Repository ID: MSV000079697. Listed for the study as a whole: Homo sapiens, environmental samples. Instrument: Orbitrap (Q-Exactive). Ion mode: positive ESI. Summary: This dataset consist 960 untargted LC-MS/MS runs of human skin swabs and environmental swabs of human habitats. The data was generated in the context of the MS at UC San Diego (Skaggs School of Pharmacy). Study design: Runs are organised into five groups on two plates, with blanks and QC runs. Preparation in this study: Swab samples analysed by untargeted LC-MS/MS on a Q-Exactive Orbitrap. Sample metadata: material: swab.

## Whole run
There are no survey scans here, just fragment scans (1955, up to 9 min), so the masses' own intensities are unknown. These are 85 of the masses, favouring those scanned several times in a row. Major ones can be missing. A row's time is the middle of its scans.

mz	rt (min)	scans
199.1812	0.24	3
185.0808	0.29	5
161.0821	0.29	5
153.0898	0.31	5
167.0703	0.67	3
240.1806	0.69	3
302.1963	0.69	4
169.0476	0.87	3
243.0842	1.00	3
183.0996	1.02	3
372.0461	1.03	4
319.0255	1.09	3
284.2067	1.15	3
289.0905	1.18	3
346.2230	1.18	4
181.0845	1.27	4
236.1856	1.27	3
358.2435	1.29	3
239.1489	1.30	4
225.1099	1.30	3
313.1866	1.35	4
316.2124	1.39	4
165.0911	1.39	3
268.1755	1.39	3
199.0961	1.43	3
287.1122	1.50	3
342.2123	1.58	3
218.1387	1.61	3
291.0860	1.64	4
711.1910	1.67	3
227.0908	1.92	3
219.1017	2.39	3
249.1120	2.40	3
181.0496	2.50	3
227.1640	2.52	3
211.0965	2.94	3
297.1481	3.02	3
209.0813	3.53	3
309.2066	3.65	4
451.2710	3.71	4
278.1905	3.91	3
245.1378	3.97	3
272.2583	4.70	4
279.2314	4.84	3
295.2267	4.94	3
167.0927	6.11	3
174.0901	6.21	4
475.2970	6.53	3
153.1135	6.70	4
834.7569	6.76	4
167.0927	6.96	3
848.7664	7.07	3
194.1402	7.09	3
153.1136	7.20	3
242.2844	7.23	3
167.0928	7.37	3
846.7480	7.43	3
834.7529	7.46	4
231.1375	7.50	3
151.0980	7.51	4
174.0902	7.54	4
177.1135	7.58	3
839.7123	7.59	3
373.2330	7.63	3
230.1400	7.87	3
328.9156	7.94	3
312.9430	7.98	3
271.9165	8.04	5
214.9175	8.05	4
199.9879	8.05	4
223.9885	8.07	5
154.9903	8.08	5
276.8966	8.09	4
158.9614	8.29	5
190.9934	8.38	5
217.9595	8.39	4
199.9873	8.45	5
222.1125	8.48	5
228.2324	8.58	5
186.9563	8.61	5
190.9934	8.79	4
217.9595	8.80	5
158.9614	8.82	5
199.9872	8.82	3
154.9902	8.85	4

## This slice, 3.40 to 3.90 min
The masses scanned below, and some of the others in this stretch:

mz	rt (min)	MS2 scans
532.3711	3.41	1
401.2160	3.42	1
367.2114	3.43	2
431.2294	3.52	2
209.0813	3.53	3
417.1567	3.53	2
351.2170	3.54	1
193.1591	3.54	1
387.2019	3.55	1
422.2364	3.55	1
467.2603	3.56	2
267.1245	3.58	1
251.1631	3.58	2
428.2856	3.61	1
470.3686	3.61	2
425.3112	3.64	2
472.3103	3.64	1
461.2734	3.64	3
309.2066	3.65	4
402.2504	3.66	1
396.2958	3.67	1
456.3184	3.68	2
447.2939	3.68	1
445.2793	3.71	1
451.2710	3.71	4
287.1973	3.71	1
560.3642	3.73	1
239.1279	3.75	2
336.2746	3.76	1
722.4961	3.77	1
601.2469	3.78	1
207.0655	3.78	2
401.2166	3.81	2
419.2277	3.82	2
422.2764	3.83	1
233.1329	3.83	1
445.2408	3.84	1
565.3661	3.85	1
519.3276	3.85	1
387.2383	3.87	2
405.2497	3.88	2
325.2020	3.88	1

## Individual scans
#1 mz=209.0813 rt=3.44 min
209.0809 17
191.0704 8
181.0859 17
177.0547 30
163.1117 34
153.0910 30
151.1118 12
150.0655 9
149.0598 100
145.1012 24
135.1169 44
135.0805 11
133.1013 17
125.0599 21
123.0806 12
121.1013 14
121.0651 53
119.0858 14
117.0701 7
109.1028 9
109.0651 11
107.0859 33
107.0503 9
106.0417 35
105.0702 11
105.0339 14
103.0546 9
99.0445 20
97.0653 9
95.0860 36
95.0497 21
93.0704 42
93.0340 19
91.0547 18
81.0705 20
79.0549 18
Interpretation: Ion formula C11H13O4+; adduct and structure open. Estimated probability 1.00.
Peaks: 209.0809 C11H13O4+ precursor; 191.0704 C11H11O3+ loss of H2O; 181.0859 C10H13O3+ loss of CO; 177.0547 C10H9O3+ loss of CH4O; 153.0910 C9H13O2+ loss of C2O2; 149.0598 C9H9O2+ loss of C2H4O2; 135.0805 C9H11O+ loss of C2H2O3; 125.0599 C7H9O2+ loss of C4H4O2; 123.0806 C8H11O+ loss of C3H2O3; 121.1013 C9H13+ loss of C2O4; 121.0651 C8H9O+ loss of C3H4O3; 119.0858 C9H11+ loss of C2H2O4; 117.0701 C9H9+ loss of C2H4O4; 109.0651 C7H9O+; 107.0859 C8H11+; 107.0503 C7H7O+; 106.0417 C7H6O+•; 105.0702 C8H9+; 105.0339 C7H5O+; 103.0546 C8H7+; 99.0445 C5H7O2+; 97.0653 C6H9O+; 95.0860 C7H11+; 95.0497 C6H7O+; 93.0704 C7H9+; 93.0340 C6H5O+; 91.0547 C7H7+; 81.0705 C6H9+; 79.0549 C6H7+

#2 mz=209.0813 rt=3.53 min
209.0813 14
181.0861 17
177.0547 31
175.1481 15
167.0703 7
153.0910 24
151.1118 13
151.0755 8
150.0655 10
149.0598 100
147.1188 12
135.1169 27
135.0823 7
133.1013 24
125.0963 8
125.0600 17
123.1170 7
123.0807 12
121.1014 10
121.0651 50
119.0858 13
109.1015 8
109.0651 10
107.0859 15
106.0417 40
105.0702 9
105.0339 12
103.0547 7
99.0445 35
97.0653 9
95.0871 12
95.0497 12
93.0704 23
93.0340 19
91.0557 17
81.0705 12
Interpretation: Ion formula C11H13O4+; adduct and structure open. Estimated probability 1.00.
Peaks: 209.0813 C11H13O4+ precursor; 181.0861 C10H13O3+ loss of CO; 177.0547 C10H9O3+ loss of CH4O; 167.0703 C9H11O3+ loss of C2H2O; 153.0910 C9H13O2+ loss of C2O2; 151.0755 C9H11O2+ loss of C2H2O2; 149.0598 C9H9O2+ loss of C2H4O2; 125.0963 C8H13O+ loss of C3O3; 125.0600 C7H9O2+ loss of C4H4O2; 123.0807 C8H11O+ loss of C3H2O3; 121.1014 C9H13+ loss of C2O4; 121.0651 C8H9O+ loss of C3H4O3; 119.0858 C9H11+ loss of C2H2O4; 109.1015 C8H13+ loss of C3O4; 109.0651 C7H9O+; 107.0859 C8H11+; 106.0417 C7H6O+•; 105.0702 C8H9+; 105.0339 C7H5O+; 103.0547 C8H7+; 99.0445 C5H7O2+; 97.0653 C6H9O+; 95.0497 C6H7O+; 93.0704 C7H9+; 93.0340 C6H5O+; 81.0705 C6H9+

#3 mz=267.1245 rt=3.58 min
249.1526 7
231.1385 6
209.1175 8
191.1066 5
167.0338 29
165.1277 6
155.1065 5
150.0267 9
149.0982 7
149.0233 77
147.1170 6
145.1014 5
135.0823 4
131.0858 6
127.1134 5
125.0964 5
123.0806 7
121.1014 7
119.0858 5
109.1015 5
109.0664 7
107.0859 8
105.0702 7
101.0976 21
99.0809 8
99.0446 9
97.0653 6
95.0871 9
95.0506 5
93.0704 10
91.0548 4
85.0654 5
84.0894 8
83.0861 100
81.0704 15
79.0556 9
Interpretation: Low-mass fragments fit 165.1277 C11H17O+, 147.1170 C11H15+, 145.1014 C11H13+, 131.0858 C10H11+, 123.0806 C8H11O+, 121.1014 C9H13+, 119.0858 C9H11+, 107.0859 C8H11+, 105.0702 C8H9+, 99.0809 C6H11O+, 99.0446 C5H7O2+, 97.0653 C6H9O+, 93.0704 C7H9+, 83.0861 C6H11+, 81.0704 C6H9+.

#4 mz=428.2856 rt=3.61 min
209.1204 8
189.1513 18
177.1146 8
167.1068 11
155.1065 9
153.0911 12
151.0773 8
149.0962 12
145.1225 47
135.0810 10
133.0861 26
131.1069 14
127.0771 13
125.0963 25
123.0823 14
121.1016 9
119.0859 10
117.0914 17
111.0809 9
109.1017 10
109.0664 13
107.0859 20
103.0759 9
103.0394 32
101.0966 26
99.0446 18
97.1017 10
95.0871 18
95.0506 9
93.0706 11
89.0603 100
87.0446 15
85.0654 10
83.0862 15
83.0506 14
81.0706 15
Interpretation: Candidate ion formulas, none certain: C19H42NO9+ 0.36. Low-mass fragments fit 149.0962 C10H13O+, 145.1225 C8H17O2+, 135.0810 C9H11O+, 131.1069 C7H15O2+, 125.0963 C8H13O+, 121.1016 C9H13+, 119.0859 C9H11+, 117.0914 C6H13O2+, 111.0809 C7H11O+, 109.1017 C8H13+, 107.0859 C8H11+, 103.0759 C5H11O2+, 103.0394 C4H7O3+, 101.0966 C6H13O+, 99.0446 C5H7O2+, 97.1017 C7H13+, 93.0706 C7H9+, 89.0603 C4H9O2+, 87.0446 C4H7O2+, 85.0654 C5H9O+, 83.0862 C6H11+, 81.0706 C6H9+. Possible markers: 89.0603 (polyethylene glycol unit).

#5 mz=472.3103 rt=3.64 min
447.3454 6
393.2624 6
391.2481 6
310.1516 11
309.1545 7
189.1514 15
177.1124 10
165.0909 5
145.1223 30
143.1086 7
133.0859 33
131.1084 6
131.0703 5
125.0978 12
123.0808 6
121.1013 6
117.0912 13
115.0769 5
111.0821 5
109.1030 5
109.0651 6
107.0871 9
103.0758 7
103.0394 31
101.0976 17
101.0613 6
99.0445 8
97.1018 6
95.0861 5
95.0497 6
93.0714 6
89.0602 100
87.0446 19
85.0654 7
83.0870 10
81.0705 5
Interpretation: Likely formula C21H42O10 ([M+NH4]+, ion C21H46NO10+). Estimated probability 0.77.
Chance of each structure for C21H42O10 [M+NH4]+: CCCCOCCOCCOCCOCCOCCOCCOCCOCC(=O)OC 11%; CCCCOCCOCCOCCOCCOCCOCCOCCOCCC(=O)O 7%; not listed 82%
Peaks: 189.1514 C13H19N+•; 177.1124 C8H17O4+; 165.0909 C10H13O2+; 145.1223 C8H17O2+; 131.0703 C6H11O3+; 123.0808 C8H11O+; 121.1013 C9H13+; 117.0912 C6H13O2+; 109.0651 C7H9O+; 103.0758 C5H11O2+; 103.0394 C4H7O3+; 99.0445 C5H7O2+; 97.1018 C7H13+; 95.0861 C7H11+; 95.0497 C6H7O+; 89.0602 C4H9O2+; 87.0446 C4H7O2+; 85.0654 C5H9O+; 81.0705 C6H9+

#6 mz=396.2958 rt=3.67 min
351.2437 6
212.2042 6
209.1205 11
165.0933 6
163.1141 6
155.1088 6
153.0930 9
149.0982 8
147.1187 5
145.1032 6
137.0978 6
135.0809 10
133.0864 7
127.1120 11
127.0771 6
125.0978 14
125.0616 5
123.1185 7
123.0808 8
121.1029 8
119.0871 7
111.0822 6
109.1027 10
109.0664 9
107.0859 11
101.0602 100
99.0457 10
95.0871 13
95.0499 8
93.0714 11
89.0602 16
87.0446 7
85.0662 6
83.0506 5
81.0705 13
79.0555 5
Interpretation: Likely formula C19H38O7 ([M+NH4]+, ion C19H42NO7+). This scan alone may not settle the call. Estimated probability 0.77.
Peaks: 135.0809 C9H11O+; 127.1120 C8H15O+; 123.0808 C8H11O+; 107.0859 C8H11+; 101.0602 C5H9O2+; 95.0499 C6H7O+; 89.0602 C4H9O2+; 87.0446 C4H7O2+; 81.0705 C6H9+

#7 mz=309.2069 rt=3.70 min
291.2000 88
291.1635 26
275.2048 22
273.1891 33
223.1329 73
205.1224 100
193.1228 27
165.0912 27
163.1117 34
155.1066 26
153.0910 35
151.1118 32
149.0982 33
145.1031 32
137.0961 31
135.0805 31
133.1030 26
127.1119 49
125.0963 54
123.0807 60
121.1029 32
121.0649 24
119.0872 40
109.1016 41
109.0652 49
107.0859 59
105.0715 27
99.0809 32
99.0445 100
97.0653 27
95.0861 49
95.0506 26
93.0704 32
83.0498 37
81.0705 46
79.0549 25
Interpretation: Ion formula C18H29O4+; adduct and structure open. Estimated probability 0.99.
Peaks: 223.1329 C13H19O3+ loss of C5H10O; 205.1224 C13H17O2+; 193.1228 C12H17O2+; 165.0912 C10H13O2+; 163.1117 C11H15O+; 155.1066 C9H15O2+; 153.0910 C9H13O2+; 151.1118 C10H15O+; 137.0961 C9H13O+; 135.0805 C9H11O+; 127.1119 C8H15O+; 125.0963 C8H13O+; 123.0807 C8H11O+; 121.0649 C8H9O+; 109.1016 C8H13+; 109.0652 C7H9O+; 107.0859 C8H11+; 99.0809 C6H11O+; 99.0445 C5H7O2+; 97.0653 C6H9O+; 95.0861 C7H11+; 93.0704 C7H9+; 83.0498 C5H7O+; 81.0705 C6H9+; 79.0549 C6H7+

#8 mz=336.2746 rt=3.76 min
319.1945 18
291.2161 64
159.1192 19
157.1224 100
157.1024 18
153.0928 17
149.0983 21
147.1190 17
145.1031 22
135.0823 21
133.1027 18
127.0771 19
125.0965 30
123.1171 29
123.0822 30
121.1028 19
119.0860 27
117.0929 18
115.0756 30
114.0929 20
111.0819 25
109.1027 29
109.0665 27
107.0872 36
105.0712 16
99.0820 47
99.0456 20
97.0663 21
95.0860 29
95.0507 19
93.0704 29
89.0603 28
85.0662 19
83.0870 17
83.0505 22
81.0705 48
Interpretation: Tentative composition C17H38NO5+. The call may need more than this one scan.

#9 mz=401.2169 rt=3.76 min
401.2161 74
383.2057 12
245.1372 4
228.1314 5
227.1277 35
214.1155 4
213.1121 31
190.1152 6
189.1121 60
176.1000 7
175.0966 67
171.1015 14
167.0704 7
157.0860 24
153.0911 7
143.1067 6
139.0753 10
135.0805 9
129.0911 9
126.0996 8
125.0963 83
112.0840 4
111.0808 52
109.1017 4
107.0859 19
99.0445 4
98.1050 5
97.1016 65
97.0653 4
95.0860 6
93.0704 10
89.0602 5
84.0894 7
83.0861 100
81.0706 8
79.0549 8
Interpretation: Tentative composition C20H33O8+. Estimated probability 0.70.
Peaks: 401.2161 C20H33O8+ precursor; 227.1277 C12H19O4+; 213.1121 C11H17O4+; 189.1121 C9H17O4+; 175.0966 C8H15O4+; 171.1015 C9H15O3+; 167.0704 C9H11O3+; 157.0860 C8H13O3+; 153.0911 C9H13O2+; 143.1067 C8H15O2+; 139.0753 C8H11O2+; 135.0805 C9H11O+; 129.0911 C7H13O2+; 125.0963 C8H13O+; 111.0808 C7H11O+; 107.0859 C8H11+; 97.1016 C7H13+; 95.0860 C7H11+; 93.0704 C7H9+; 89.0602 C4H9O2+; 83.0861 C6H11+; 81.0706 C6H9+; 79.0549 C6H7+

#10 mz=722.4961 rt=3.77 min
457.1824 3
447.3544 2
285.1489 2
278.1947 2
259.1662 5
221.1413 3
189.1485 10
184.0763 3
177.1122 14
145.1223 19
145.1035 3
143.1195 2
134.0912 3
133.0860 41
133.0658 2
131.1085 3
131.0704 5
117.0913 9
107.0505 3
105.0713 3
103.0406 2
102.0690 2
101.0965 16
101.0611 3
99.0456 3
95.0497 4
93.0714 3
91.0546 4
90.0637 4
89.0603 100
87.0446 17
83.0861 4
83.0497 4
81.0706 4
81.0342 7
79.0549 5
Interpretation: Candidate ion formulas, none certain: C37H73NO10P+ 0.79. If right, neutral C37H72NO10P, [M+H]+. Assuming C37H73NO10P+: peaks explained: 189.1485 C10H21O3+, 145.1223 C8H17O2+, 131.0704 C6H11O3+, 117.0913 C6H13O2+, 101.0965 C6H13O+, 95.0497 C6H7O+, 87.0446 C4H7O2+, 83.0861 C6H11+, 83.0497 C5H7O+, 81.0342 C5H5O+, 79.0549 C6H7+.

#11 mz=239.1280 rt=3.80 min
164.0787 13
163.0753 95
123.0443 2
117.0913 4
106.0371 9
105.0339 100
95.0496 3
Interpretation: Likely formula C13H18O4 ([M+H]+, ion C13H19O4+). Estimated probability 0.97. Likely class: Benzene and substituted derivatives.
Peaks: 163.0753 C10H11O2+ loss of C3H8O2; 117.0913 C6H13O2+; 105.0339 C7H5O+

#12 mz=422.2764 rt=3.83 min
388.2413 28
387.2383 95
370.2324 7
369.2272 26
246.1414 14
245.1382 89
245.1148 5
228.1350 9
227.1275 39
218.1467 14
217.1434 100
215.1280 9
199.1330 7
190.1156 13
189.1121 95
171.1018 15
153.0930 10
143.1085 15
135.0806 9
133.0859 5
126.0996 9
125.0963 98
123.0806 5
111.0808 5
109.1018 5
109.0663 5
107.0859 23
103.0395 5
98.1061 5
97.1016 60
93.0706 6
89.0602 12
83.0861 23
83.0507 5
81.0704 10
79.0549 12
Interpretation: Tentative composition C20H40NO8+.
Peaks: 387.2383 C20H35O7+ loss of H2O + NH3; 369.2272 C20H33O6+ loss of 2 H2O + NH3; 245.1382 C12H21O5+; 227.1275 C12H19O4+; 217.1434 C11H21O4+; 215.1280 C11H19O4+; 199.1330 C11H19O3+; 189.1121 C9H17O4+; 171.1018 C9H15O3+; 135.0806 C9H11O+; 125.0963 C8H13O+; 123.0806 C8H11O+; 111.0808 C7H11O+; 109.1018 C8H13+; 107.0859 C8H11+; 103.0395 C4H7O3+; 97.1016 C7H13+; 93.0706 C7H9+; 89.0602 C4H9O2+; 83.0861 C6H11+; 81.0704 C6H9+; 79.0549 C6H7+

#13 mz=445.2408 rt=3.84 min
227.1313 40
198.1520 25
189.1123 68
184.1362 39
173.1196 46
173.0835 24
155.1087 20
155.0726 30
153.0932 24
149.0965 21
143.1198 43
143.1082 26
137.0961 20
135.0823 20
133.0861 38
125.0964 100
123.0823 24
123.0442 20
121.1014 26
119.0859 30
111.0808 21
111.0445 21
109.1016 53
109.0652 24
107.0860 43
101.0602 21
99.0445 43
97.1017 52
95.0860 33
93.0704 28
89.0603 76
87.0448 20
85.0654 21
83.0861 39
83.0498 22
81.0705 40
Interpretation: Tentative composition C20H38NaO9+. This ion alone may not settle the call. Estimated probability 0.56.
Peaks: 189.1123 C9H17O4+; 149.0965 C10H13O+; 137.0961 C9H13O+; 125.0964 C8H13O+; 123.0442 C7H7O2+; 121.1014 C9H13+; 119.0859 C9H11+; 111.0808 C7H11O+; 111.0445 C6H7O2+; 109.1016 C8H13+; 109.0652 C7H9O+; 107.0860 C8H11+; 101.0602 C5H9O2+; 99.0445 C5H7O2+; 97.1017 C7H13+; 95.0860 C7H11+; 93.0704 C7H9+; 89.0603 C4H9O2+; 87.0448 C4H7O2+; 85.0654 C5H9O+; 83.0861 C6H11+; 83.0498 C5H7O+; 81.0705 C6H9+

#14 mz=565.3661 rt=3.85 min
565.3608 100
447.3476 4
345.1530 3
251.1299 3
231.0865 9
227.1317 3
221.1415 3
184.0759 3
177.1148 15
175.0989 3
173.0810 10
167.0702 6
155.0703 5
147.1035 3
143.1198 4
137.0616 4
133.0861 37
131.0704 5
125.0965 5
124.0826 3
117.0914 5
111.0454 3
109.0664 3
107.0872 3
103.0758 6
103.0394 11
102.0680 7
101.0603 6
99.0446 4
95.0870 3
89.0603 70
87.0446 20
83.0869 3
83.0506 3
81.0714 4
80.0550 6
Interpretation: Low-mass fragments fit 155.0703 C8H11O3+, 131.0704 C6H11O3+, 125.0965 C8H13O+, 117.0914 C6H13O2+, 103.0758 C5H11O2+, 103.0394 C4H7O3+, 101.0603 C5H9O2+, 99.0446 C5H7O2+, 89.0603 C4H9O2+, 87.0446 C4H7O2+. Possible markers: 89.0603 (polyethylene glycol unit).

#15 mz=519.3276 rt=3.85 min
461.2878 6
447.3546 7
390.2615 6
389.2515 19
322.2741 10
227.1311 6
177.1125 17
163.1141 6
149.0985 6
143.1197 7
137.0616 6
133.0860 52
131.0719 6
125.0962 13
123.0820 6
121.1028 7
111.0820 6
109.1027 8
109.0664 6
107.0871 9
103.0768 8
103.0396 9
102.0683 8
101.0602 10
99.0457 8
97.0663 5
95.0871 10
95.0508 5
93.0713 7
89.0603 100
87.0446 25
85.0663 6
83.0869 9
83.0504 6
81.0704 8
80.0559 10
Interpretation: Tentative composition C25H47N2O9+. This ion alone may not settle the call. Estimated probability 0.57.
Peaks: 461.2878 C22H41N2O8+ loss of C3H6O; 322.2741 C20H36NO2+; 177.1125 C8H17O4+; 125.0962 C8H13O+; 103.0396 C4H7O3+; 101.0602 C5H9O2+; 89.0603 C4H9O2+; 87.0446 C4H7O2+; 81.0704 C6H9+

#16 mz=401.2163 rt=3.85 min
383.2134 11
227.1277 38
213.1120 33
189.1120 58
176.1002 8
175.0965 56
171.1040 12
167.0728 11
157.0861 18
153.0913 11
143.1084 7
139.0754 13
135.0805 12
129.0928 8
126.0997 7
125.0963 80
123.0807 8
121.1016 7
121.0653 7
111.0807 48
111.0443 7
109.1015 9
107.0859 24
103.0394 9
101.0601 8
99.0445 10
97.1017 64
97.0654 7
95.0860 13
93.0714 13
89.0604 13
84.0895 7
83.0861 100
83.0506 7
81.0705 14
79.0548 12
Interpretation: Candidate ion formulas, none certain: C20H33O8+ 0.74. If right, neutral C20H32O8, [M+H]+. Assuming C20H33O8+: fragments: 227.1277 C12H19O4+, 213.1120 C11H17O4+, 189.1120 C9H17O4+, 175.0965 C8H15O4+, 157.0861 C8H13O3+, 153.0913 C9H13O2+, 139.0754 C8H11O2+, 135.0805 C9H11O+, 125.0963 C8H13O+, 123.0807 C8H11O+, 121.1016 C9H13+, 121.0653 C8H9O+, 111.0807 C7H11O+, 111.0443 C6H7O2+, 109.1015 C8H13+, 107.0859 C8H11+, 103.0394 C4H7O3+, 101.0601 C5H9O2+, 99.0445 C5H7O2+, 97.1017 C7H13+, 97.0654 C6H9O+, 95.0860 C7H11+, 89.0604 C4H9O2+, 83.0861 C6H11+, 81.0705 C6H9+, 79.0548 C6H7+.

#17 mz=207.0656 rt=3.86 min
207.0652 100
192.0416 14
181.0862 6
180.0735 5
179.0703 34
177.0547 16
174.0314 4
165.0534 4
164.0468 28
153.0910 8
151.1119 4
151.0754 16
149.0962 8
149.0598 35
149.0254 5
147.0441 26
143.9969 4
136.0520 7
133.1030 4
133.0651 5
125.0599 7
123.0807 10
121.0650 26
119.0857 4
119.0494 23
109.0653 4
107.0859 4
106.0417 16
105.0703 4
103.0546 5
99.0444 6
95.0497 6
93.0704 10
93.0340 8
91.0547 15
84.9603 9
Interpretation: Ion formula C11H11O4+; adduct and structure open. Estimated probability 1.00.
Chance of each structure: 4-(hydroxymethyl)-5,7-dimethoxy-3H-2-benzofuran-1-one, COc1cc(OC)c2c(c1CO)COC2=O as [M+H-H2O]+ 7%; 5,7-dimethoxy-1-benzofuran-2-carbaldehyde, COc1cc(OC)c2oc(C=O)cc2c1 as [M+H]+ 4%; not listed 89%
Peaks: 207.0652 C11H11O4+ precursor; 192.0416 C10H8O4+•; 179.0703 C10H11O3+ loss of CO; 177.0547 C10H9O3+ loss of CH2O; 174.0314 C10H6O3+•; 164.0468 C9H8O3+•; 151.0754 C9H11O2+ loss of C2O2; 149.0598 C9H9O2+ loss of C2H2O2; 147.0441 C9H7O2+ loss of C2H4O2; 136.0520 C8H8O2+•; 133.0651 C9H9O+ loss of C2H2O3; 125.0599 C7H9O2+ loss of C4H2O2; 123.0807 C8H11O+ loss of C3O3; 121.0650 C8H9O+ loss of C3H2O3; 119.0857 C9H11+ loss of C2O4; 119.0494 C8H7O+ loss of C3H4O3; 109.0653 C7H9O+ loss of C4H2O3; 107.0859 C8H11+ loss of C3O4; 106.0417 C7H6O+•; 105.0703 C8H9+; 103.0546 C8H7+; 99.0444 C5H7O2+; 95.0497 C6H7O+; 93.0704 C7H9+; 93.0340 C6H5O+; 91.0547 C7H7+

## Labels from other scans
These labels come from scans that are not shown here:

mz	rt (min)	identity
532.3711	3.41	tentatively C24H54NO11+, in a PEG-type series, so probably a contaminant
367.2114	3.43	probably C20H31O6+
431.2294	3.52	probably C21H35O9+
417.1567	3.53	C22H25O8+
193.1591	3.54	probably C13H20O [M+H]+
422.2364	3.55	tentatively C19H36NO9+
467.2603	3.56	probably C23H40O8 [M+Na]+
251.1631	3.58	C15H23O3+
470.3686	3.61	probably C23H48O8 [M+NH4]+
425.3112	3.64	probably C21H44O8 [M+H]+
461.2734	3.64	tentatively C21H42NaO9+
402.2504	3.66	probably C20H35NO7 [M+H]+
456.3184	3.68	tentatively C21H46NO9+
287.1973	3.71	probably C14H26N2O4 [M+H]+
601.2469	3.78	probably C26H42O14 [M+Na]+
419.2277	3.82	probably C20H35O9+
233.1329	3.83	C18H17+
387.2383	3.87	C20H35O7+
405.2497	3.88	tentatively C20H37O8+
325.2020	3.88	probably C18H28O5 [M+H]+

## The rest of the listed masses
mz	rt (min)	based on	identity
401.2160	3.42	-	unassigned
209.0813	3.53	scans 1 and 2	C11H13O4+
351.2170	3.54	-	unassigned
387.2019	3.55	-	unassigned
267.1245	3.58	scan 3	unassigned
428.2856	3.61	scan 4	unassigned
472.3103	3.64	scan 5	probably C21H42O10 [M+NH4]+
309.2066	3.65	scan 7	C18H29O4+
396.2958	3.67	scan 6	probably C19H38O7 [M+NH4]+
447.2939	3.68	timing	probably [M+Na]+ of the molecule that gives 425.3112 (C21H44O8)
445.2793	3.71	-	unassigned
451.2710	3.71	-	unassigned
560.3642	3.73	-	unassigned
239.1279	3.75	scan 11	probably C13H18O4 [M+H]+
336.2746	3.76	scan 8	tentatively C17H38NO5+
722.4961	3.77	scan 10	unassigned
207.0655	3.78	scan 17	C11H11O4+
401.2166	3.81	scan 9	tentatively C20H33O8+
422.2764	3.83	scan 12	tentatively C20H40NO8+
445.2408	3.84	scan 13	tentatively C20H38NaO9+
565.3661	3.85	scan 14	unassigned
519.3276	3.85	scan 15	tentatively C25H47N2O9+

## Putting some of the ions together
- At 3.64 min, 2 masses probably come from one molecule, C21H44O8: 425.3112 [M+H]+ and 447.2939 [M+Na]+.